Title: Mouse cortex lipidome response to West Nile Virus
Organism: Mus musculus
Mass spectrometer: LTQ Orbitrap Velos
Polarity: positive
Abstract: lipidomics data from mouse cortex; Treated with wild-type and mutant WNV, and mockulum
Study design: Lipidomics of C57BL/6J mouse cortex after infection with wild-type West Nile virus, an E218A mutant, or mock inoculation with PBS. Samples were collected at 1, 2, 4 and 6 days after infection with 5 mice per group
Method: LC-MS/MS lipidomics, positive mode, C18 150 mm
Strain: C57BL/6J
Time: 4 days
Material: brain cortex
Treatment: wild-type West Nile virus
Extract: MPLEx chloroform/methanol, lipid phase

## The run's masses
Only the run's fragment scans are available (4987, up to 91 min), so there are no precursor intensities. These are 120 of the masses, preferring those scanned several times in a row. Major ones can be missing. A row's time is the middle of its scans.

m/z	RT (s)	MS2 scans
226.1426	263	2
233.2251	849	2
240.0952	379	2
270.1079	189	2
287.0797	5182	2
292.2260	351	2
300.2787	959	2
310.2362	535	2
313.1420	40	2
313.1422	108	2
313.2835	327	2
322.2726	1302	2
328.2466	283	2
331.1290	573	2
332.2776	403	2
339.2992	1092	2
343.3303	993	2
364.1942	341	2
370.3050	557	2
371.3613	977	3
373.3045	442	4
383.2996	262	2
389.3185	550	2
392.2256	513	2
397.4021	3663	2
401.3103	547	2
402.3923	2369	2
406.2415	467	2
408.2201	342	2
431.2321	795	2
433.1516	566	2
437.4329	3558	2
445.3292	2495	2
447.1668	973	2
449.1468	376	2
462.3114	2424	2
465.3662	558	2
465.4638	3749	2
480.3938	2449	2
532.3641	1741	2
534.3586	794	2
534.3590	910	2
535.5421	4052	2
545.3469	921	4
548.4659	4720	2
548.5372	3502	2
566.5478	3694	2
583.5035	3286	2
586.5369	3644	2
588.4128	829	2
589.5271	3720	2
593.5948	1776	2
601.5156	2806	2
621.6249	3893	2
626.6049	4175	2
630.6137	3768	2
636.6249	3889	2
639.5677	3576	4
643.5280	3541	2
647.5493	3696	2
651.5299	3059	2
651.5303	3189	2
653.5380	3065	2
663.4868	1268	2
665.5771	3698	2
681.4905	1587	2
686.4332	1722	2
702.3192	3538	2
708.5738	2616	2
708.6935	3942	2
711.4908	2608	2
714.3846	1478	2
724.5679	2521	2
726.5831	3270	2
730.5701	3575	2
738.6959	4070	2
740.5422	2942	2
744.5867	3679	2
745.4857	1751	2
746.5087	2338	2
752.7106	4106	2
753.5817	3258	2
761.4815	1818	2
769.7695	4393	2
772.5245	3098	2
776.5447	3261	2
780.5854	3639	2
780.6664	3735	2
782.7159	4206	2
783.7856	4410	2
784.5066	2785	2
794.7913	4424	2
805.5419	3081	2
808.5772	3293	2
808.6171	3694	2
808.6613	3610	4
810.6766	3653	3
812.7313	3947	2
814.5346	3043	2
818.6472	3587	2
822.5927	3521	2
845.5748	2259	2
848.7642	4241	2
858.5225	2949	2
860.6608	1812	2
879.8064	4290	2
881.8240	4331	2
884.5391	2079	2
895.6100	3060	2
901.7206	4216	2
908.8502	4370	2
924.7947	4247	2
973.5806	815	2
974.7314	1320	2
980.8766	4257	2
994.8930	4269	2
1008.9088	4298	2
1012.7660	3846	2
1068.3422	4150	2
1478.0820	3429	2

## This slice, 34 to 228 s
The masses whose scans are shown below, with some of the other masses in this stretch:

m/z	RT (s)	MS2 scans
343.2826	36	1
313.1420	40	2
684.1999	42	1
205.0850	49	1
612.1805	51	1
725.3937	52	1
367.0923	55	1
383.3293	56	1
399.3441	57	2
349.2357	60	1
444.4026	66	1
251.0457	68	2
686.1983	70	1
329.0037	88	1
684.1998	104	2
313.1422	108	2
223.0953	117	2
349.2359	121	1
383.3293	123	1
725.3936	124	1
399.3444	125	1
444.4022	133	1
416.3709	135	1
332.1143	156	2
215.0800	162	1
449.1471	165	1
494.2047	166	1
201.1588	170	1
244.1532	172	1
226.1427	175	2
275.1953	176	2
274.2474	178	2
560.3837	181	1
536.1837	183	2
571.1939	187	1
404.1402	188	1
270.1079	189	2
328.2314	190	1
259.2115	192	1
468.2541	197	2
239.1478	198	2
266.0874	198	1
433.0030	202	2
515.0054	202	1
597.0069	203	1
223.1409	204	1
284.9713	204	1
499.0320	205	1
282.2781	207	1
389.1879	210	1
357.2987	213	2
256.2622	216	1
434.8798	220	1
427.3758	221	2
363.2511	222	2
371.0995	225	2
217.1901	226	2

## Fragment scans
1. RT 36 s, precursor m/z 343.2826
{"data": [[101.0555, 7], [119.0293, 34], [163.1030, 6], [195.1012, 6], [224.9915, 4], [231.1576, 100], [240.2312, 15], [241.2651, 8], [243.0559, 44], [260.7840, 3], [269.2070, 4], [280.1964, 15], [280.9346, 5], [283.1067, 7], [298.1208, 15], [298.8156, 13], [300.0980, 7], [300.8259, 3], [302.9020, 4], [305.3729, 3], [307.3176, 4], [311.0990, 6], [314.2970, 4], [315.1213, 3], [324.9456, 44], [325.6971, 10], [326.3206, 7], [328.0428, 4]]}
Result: Ion formula probably C20H39O4+. Some main peaks are unassigned, so the spectrum may be mixed.

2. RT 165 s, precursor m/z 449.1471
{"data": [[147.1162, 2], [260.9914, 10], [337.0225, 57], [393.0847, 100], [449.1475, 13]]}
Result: Ion formula probably C19H31O8P2+. This scan alone may not settle the call. Estimated probability 0.71.
Possible structures for C19H30O8P2 [M+H]+ (probability): 32% CC(C)(C)c1ccc(OP2(=O)OCC3(COP(=O)(O)OC3)CO2)c(C(C)(C)C)c1; 68% not listed
Assigned peaks: 260.9914: C5H11O8P2+; 337.0225: C11H15O8P2+; 393.0847: C15H23O8P2+ (loss of C4H8); 449.1475: C19H31O8P2+ precursor

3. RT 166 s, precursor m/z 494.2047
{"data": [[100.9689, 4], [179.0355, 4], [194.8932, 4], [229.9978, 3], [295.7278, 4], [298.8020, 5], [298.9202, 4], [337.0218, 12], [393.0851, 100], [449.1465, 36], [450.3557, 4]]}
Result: Tentative formulas, best first: C30H28N3O4+, score 0.39.

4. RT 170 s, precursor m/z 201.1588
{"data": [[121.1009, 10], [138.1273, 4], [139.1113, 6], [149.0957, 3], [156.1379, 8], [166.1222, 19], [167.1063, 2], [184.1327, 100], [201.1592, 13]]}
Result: [M+H]+ of C10H20N2O2; a weak lead is decanediamide, NC(=O)CCCCCCCCC(N)=O or something close to it. Estimated probability 0.50. Class: Fatty Acyls.
Possible structures for C10H20N2O2 [M+H]+ (probability): 38% decanediamide, NC(=O)CCCCCCCCC(N)=O; 3% 2-methylnonanediamide, CC(CCCCCCC(N)=O)C(N)=O; 59% not listed
Assigned peaks: 121.1009: C9H13+; 139.1113: C9H15O+ (loss of CH6N2O); 156.1379: C9H18NO+ (loss of CH3NO); 166.1222: C10H16NO+ (loss of H2O + NH3); 184.1327: C10H18NO2+ (loss of NH3); 201.1592: C10H21N2O2+ precursor

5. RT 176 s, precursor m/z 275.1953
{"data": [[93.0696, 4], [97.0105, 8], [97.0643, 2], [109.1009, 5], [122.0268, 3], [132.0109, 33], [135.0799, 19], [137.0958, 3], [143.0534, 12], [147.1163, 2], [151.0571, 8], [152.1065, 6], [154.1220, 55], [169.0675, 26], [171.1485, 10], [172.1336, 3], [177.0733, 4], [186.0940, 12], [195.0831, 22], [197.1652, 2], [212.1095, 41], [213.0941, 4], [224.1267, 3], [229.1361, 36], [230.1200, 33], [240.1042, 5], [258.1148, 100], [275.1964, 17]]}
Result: Ion formula probably C13H27N2O4+. This scan alone may not settle the call.

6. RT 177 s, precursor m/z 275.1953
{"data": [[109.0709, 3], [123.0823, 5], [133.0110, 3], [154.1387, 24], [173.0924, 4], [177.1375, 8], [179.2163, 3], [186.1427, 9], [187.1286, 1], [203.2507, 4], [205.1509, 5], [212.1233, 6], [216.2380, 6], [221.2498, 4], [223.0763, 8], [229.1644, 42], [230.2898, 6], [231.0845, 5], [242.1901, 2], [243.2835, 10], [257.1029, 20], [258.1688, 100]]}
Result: Composition C13H27N2O4+; not identified further. Estimated probability 0.91.
Assigned peaks: 177.1375: C11H17N2+; 258.1688: C13H24NO4+ (loss of NH3)

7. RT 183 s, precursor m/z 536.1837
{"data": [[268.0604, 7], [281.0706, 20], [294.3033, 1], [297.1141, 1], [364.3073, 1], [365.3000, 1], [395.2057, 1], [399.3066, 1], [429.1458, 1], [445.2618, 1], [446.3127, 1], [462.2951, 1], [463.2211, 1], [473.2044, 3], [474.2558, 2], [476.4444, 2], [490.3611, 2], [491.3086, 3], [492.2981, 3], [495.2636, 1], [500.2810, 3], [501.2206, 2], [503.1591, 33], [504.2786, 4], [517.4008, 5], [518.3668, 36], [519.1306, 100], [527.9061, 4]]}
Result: Likely siloxane background ion. This scan alone may not settle the call. Estimated probability 0.93.

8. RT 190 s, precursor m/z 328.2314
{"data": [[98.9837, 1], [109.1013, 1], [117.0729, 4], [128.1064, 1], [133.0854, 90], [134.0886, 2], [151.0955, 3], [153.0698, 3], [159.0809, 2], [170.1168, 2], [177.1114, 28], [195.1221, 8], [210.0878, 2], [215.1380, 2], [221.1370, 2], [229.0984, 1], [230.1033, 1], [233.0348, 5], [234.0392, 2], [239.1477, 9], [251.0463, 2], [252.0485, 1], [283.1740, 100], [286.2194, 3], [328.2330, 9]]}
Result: Likely formula C14H30O7 ([M+NH4]+, ion C14H34NO7+). Estimated probability 0.81. Class: Organooxygen compounds.
Possible structures for C14H30O7 [M+NH4]+ (probability): 29% CCOCCOCCOCCOCCOCCOCCO; 71% not listed
Assigned peaks: 133.0854: C6H13O3+; 177.1114: C8H17O4+; 195.1221: C8H19O5+; 239.1477: C10H23O6+ (loss of C4H11NO); 283.1740: C12H27O7+ (loss of C2H7N); 328.2330: C14H34NO7+ precursor

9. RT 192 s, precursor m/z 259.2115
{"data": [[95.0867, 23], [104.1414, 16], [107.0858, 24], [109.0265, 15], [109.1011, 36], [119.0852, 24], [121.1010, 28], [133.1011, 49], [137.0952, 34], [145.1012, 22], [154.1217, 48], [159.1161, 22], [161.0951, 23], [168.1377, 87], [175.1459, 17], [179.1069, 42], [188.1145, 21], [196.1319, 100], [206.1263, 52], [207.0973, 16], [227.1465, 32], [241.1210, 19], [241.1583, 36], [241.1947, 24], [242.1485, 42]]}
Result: No annotation.

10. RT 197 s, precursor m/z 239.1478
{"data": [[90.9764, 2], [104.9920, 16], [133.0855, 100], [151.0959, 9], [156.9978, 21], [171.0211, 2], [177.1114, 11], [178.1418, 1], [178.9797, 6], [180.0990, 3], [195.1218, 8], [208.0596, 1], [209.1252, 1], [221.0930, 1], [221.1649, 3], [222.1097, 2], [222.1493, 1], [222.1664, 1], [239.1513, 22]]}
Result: [M+H]+ of C10H22O6, probably pentaethylene glycol, OCCOCCOCCOCCOCCO. Estimated probability 0.84. Class: Organooxygen compounds.
Possible structures for C10H22O6 [M+H]+ (probability): 84% pentaethylene glycol, OCCOCCOCCOCCOCCO; 16% not listed
Assigned peaks: 133.0855: C6H13O3+ (*CCOCCOCCO); 151.0959: C6H15O4+ (*OCCOCCOCCO); 177.1114: C8H17O4+ (*CCOCCOCCOCCO); 195.1218: C8H19O5+ (loss of C2H4O)

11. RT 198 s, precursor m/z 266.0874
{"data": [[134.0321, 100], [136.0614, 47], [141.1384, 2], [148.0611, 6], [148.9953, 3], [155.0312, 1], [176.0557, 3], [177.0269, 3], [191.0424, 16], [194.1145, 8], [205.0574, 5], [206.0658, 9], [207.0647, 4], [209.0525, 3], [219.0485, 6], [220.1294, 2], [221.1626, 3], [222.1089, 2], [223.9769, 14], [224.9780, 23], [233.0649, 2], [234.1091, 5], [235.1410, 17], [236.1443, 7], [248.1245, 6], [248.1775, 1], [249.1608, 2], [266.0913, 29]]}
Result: Likely formula C10H11N5O4 ([M+H]+, ion C10H12N5O4+). This scan alone may not settle the call. Estimated probability 0.78.
Possible structures for C10H11N5O4 [M+H]+ (probability): 44% Adenosine dialdehyde, Nc1ncnc2c1ncn2C(C=O)OC(C=O)CO; 8% 5'-dehydroadenosine, Nc1ncnc2c1ncn2C1OC(C=O)C(O)C1O; 48% not listed
Assigned peaks: 136.0614: C5H6N5+; 148.0611: C6H6N5+; 191.0424: C7H5N5O2+•; 206.0658: C8H8N5O2+ (loss of C2H4O2)

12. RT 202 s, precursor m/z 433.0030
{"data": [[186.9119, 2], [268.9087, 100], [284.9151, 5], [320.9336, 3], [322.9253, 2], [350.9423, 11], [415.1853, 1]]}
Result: Reads as salt cluster ion (C10H15O10Na6+). This scan alone may not settle the call. Estimated probability 0.85.

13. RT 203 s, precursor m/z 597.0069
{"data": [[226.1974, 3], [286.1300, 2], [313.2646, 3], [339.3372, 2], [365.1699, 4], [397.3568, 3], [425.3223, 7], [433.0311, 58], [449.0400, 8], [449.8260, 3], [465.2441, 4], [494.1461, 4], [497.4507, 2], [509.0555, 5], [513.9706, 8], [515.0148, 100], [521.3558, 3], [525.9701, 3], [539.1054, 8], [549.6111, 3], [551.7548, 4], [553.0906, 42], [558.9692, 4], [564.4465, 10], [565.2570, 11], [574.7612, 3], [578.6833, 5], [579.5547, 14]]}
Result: Reads as salt cluster ion (C14H21O14Na8+). This scan alone may not settle the call. Estimated probability 0.92.

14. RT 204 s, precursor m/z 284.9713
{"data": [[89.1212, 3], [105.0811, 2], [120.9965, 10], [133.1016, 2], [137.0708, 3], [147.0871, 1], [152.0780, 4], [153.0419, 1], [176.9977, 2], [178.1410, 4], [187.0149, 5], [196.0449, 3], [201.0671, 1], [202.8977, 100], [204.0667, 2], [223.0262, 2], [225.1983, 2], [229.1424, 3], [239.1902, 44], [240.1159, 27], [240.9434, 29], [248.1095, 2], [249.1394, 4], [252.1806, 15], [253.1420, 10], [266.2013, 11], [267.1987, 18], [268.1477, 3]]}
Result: Likely inorganic or metal-containing ion. This scan alone may not settle the call. Estimated probability 0.75.

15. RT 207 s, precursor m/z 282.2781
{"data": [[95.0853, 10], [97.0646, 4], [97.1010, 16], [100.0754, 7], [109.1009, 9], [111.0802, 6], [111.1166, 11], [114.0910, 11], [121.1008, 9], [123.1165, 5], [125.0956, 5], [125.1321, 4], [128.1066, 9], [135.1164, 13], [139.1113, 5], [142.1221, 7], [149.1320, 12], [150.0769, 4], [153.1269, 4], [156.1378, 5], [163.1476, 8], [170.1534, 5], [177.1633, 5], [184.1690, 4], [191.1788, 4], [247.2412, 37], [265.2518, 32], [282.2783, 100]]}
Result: Tentatively the lipid FA 18:1 amide (C18H35NO, [M+H]+). Estimated probability 0.53.
Assigned peaks: 95.0853: C7H11+; 97.0646: C6H9O+; 97.1010: C7H13+; 100.0754: C5H10NO+; 109.1009: C8H13+; 111.0802: C7H11O+; 111.1166: C8H15+; 114.0910: C6H12NO+; 121.1008: C9H13+; 123.1165: C9H15+; 125.0956: C8H13O+; 125.1321: C9H17+; 128.1066: C7H14NO+; 135.1164: C10H15+; 139.1113: C9H15O+; 142.1221: C8H16NO+; 149.1320: C11H17+; 153.1269: C10H17O+; 156.1378: C9H18NO+; 170.1534: C10H20NO+; 184.1690: C11H22NO+ (loss of C7H14); 247.2412: C18H31+ (loss of H2O + NH3); 265.2518: C18H33O+ (loss of NH3); 282.2783: C18H36NO+ precursor

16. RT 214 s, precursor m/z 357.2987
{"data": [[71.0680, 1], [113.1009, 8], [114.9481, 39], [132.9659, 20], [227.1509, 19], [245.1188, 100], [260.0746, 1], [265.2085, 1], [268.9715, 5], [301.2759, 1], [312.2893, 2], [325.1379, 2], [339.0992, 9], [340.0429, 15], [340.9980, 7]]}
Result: Ion formula probably C21H41O4+. This scan alone may not settle the call. Some main peaks are unassigned, so the spectrum may be mixed.

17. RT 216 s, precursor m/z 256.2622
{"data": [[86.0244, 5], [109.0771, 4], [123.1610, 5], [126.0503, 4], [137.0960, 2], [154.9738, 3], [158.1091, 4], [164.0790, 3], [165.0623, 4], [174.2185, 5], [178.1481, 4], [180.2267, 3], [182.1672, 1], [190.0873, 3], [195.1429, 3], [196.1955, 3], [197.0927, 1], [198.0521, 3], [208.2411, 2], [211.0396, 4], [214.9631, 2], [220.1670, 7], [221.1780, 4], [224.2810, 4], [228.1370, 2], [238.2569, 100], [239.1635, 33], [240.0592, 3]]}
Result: Ion formula probably C16H34NO+. Some main peaks are unassigned, so the spectrum may be mixed.

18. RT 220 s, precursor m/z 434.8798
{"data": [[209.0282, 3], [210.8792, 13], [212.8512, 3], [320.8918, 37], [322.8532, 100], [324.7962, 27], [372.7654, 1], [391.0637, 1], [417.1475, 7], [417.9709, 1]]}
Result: Likely inorganic or metal-containing ion. Estimated probability 0.65.

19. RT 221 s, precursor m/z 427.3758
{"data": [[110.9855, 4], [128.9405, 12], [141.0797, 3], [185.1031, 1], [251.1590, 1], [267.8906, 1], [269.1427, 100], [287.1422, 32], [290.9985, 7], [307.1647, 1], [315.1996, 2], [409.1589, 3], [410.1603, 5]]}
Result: Composition C26H51O4+; not identified further. This scan alone may not settle the call. Some main peaks are unassigned, so the spectrum may be mixed.

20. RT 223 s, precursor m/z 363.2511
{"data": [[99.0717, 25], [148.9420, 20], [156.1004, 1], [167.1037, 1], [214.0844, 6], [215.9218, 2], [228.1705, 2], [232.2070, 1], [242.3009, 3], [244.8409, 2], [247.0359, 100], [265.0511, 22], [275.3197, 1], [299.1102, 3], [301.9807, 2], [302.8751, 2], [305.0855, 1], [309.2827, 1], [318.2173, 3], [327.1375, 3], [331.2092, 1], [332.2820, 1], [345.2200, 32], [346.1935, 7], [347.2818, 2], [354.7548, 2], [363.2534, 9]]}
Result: Composition C22H35O4+; not identified further. This scan alone may not settle the call. Some main peaks are unassigned, so the spectrum may be mixed.

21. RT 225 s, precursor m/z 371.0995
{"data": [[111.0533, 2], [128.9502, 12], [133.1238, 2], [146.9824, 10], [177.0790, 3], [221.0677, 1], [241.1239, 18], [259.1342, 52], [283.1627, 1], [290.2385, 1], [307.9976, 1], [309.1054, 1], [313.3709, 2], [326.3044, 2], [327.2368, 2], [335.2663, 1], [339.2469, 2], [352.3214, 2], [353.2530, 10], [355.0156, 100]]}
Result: Likely siloxane background ion. This scan alone may not settle the call. Estimated probability 0.93.

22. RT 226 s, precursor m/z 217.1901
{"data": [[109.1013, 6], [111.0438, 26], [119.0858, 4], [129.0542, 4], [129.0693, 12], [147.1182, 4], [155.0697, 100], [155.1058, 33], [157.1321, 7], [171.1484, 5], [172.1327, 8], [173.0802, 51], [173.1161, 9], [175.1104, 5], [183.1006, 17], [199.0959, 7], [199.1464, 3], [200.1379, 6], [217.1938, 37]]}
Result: Low-mass fragments fit 172.1327 C9H18NO2+.

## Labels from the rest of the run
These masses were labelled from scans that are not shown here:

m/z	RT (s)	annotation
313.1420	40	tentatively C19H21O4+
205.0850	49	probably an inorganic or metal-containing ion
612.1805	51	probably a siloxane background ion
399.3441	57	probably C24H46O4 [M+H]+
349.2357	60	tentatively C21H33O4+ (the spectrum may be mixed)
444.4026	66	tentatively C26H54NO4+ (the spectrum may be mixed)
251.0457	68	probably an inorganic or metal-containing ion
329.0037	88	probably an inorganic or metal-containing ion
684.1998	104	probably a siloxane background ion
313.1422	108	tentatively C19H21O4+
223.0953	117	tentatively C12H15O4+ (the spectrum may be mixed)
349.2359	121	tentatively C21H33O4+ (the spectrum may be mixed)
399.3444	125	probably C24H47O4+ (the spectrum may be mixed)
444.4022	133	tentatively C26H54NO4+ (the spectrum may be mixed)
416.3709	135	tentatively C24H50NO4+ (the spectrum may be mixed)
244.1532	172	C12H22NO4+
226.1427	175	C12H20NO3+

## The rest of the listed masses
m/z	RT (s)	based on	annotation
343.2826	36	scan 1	tentatively C20H39O4+ (the spectrum may be mixed)
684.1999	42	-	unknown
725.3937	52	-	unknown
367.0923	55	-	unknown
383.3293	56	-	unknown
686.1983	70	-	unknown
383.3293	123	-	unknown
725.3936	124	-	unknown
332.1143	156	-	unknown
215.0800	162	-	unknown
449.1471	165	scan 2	tentatively C19H31O8P2+
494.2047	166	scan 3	unknown
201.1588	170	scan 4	tentatively decanediamide or an isomer, C10H20N2O2 [M+H]+
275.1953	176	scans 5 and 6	tentatively C13H27N2O4+
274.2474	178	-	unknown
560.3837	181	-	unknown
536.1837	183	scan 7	probably a siloxane background ion
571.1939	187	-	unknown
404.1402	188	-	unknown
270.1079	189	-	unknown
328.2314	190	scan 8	probably C14H30O7 [M+NH4]+
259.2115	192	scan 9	unknown
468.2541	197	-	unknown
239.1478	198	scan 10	likely pentaethylene glycol, C10H22O6 [M+H]+, usually a lab contaminant
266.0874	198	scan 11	probably C10H11N5O4 [M+H]+
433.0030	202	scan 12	probably a salt cluster ion
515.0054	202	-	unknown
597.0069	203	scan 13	probably a salt cluster ion
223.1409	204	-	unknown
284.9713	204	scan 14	probably an inorganic or metal-containing ion
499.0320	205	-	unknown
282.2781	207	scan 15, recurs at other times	tentatively FA 18:1 amide, C18H35NO [M+H]+, usually a lab contaminant (perhaps background, or a peak's tail)
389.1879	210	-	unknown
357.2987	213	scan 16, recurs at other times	tentatively C21H41O4+ (the spectrum may be mixed) (perhaps background, or a peak's tail)
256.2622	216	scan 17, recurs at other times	tentatively C16H34NO+ (the spectrum may be mixed) (perhaps background, or a peak's tail)
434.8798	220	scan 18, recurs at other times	probably an inorganic or metal-containing ion (perhaps background, or a peak's tail)
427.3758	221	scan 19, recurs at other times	probably C26H51O4+ (the spectrum may be mixed) (perhaps background, or a peak's tail)
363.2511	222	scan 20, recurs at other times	probably C22H35O4+ (the spectrum may be mixed) (perhaps background, or a peak's tail)
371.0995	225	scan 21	probably a siloxane background ion
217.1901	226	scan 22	unknown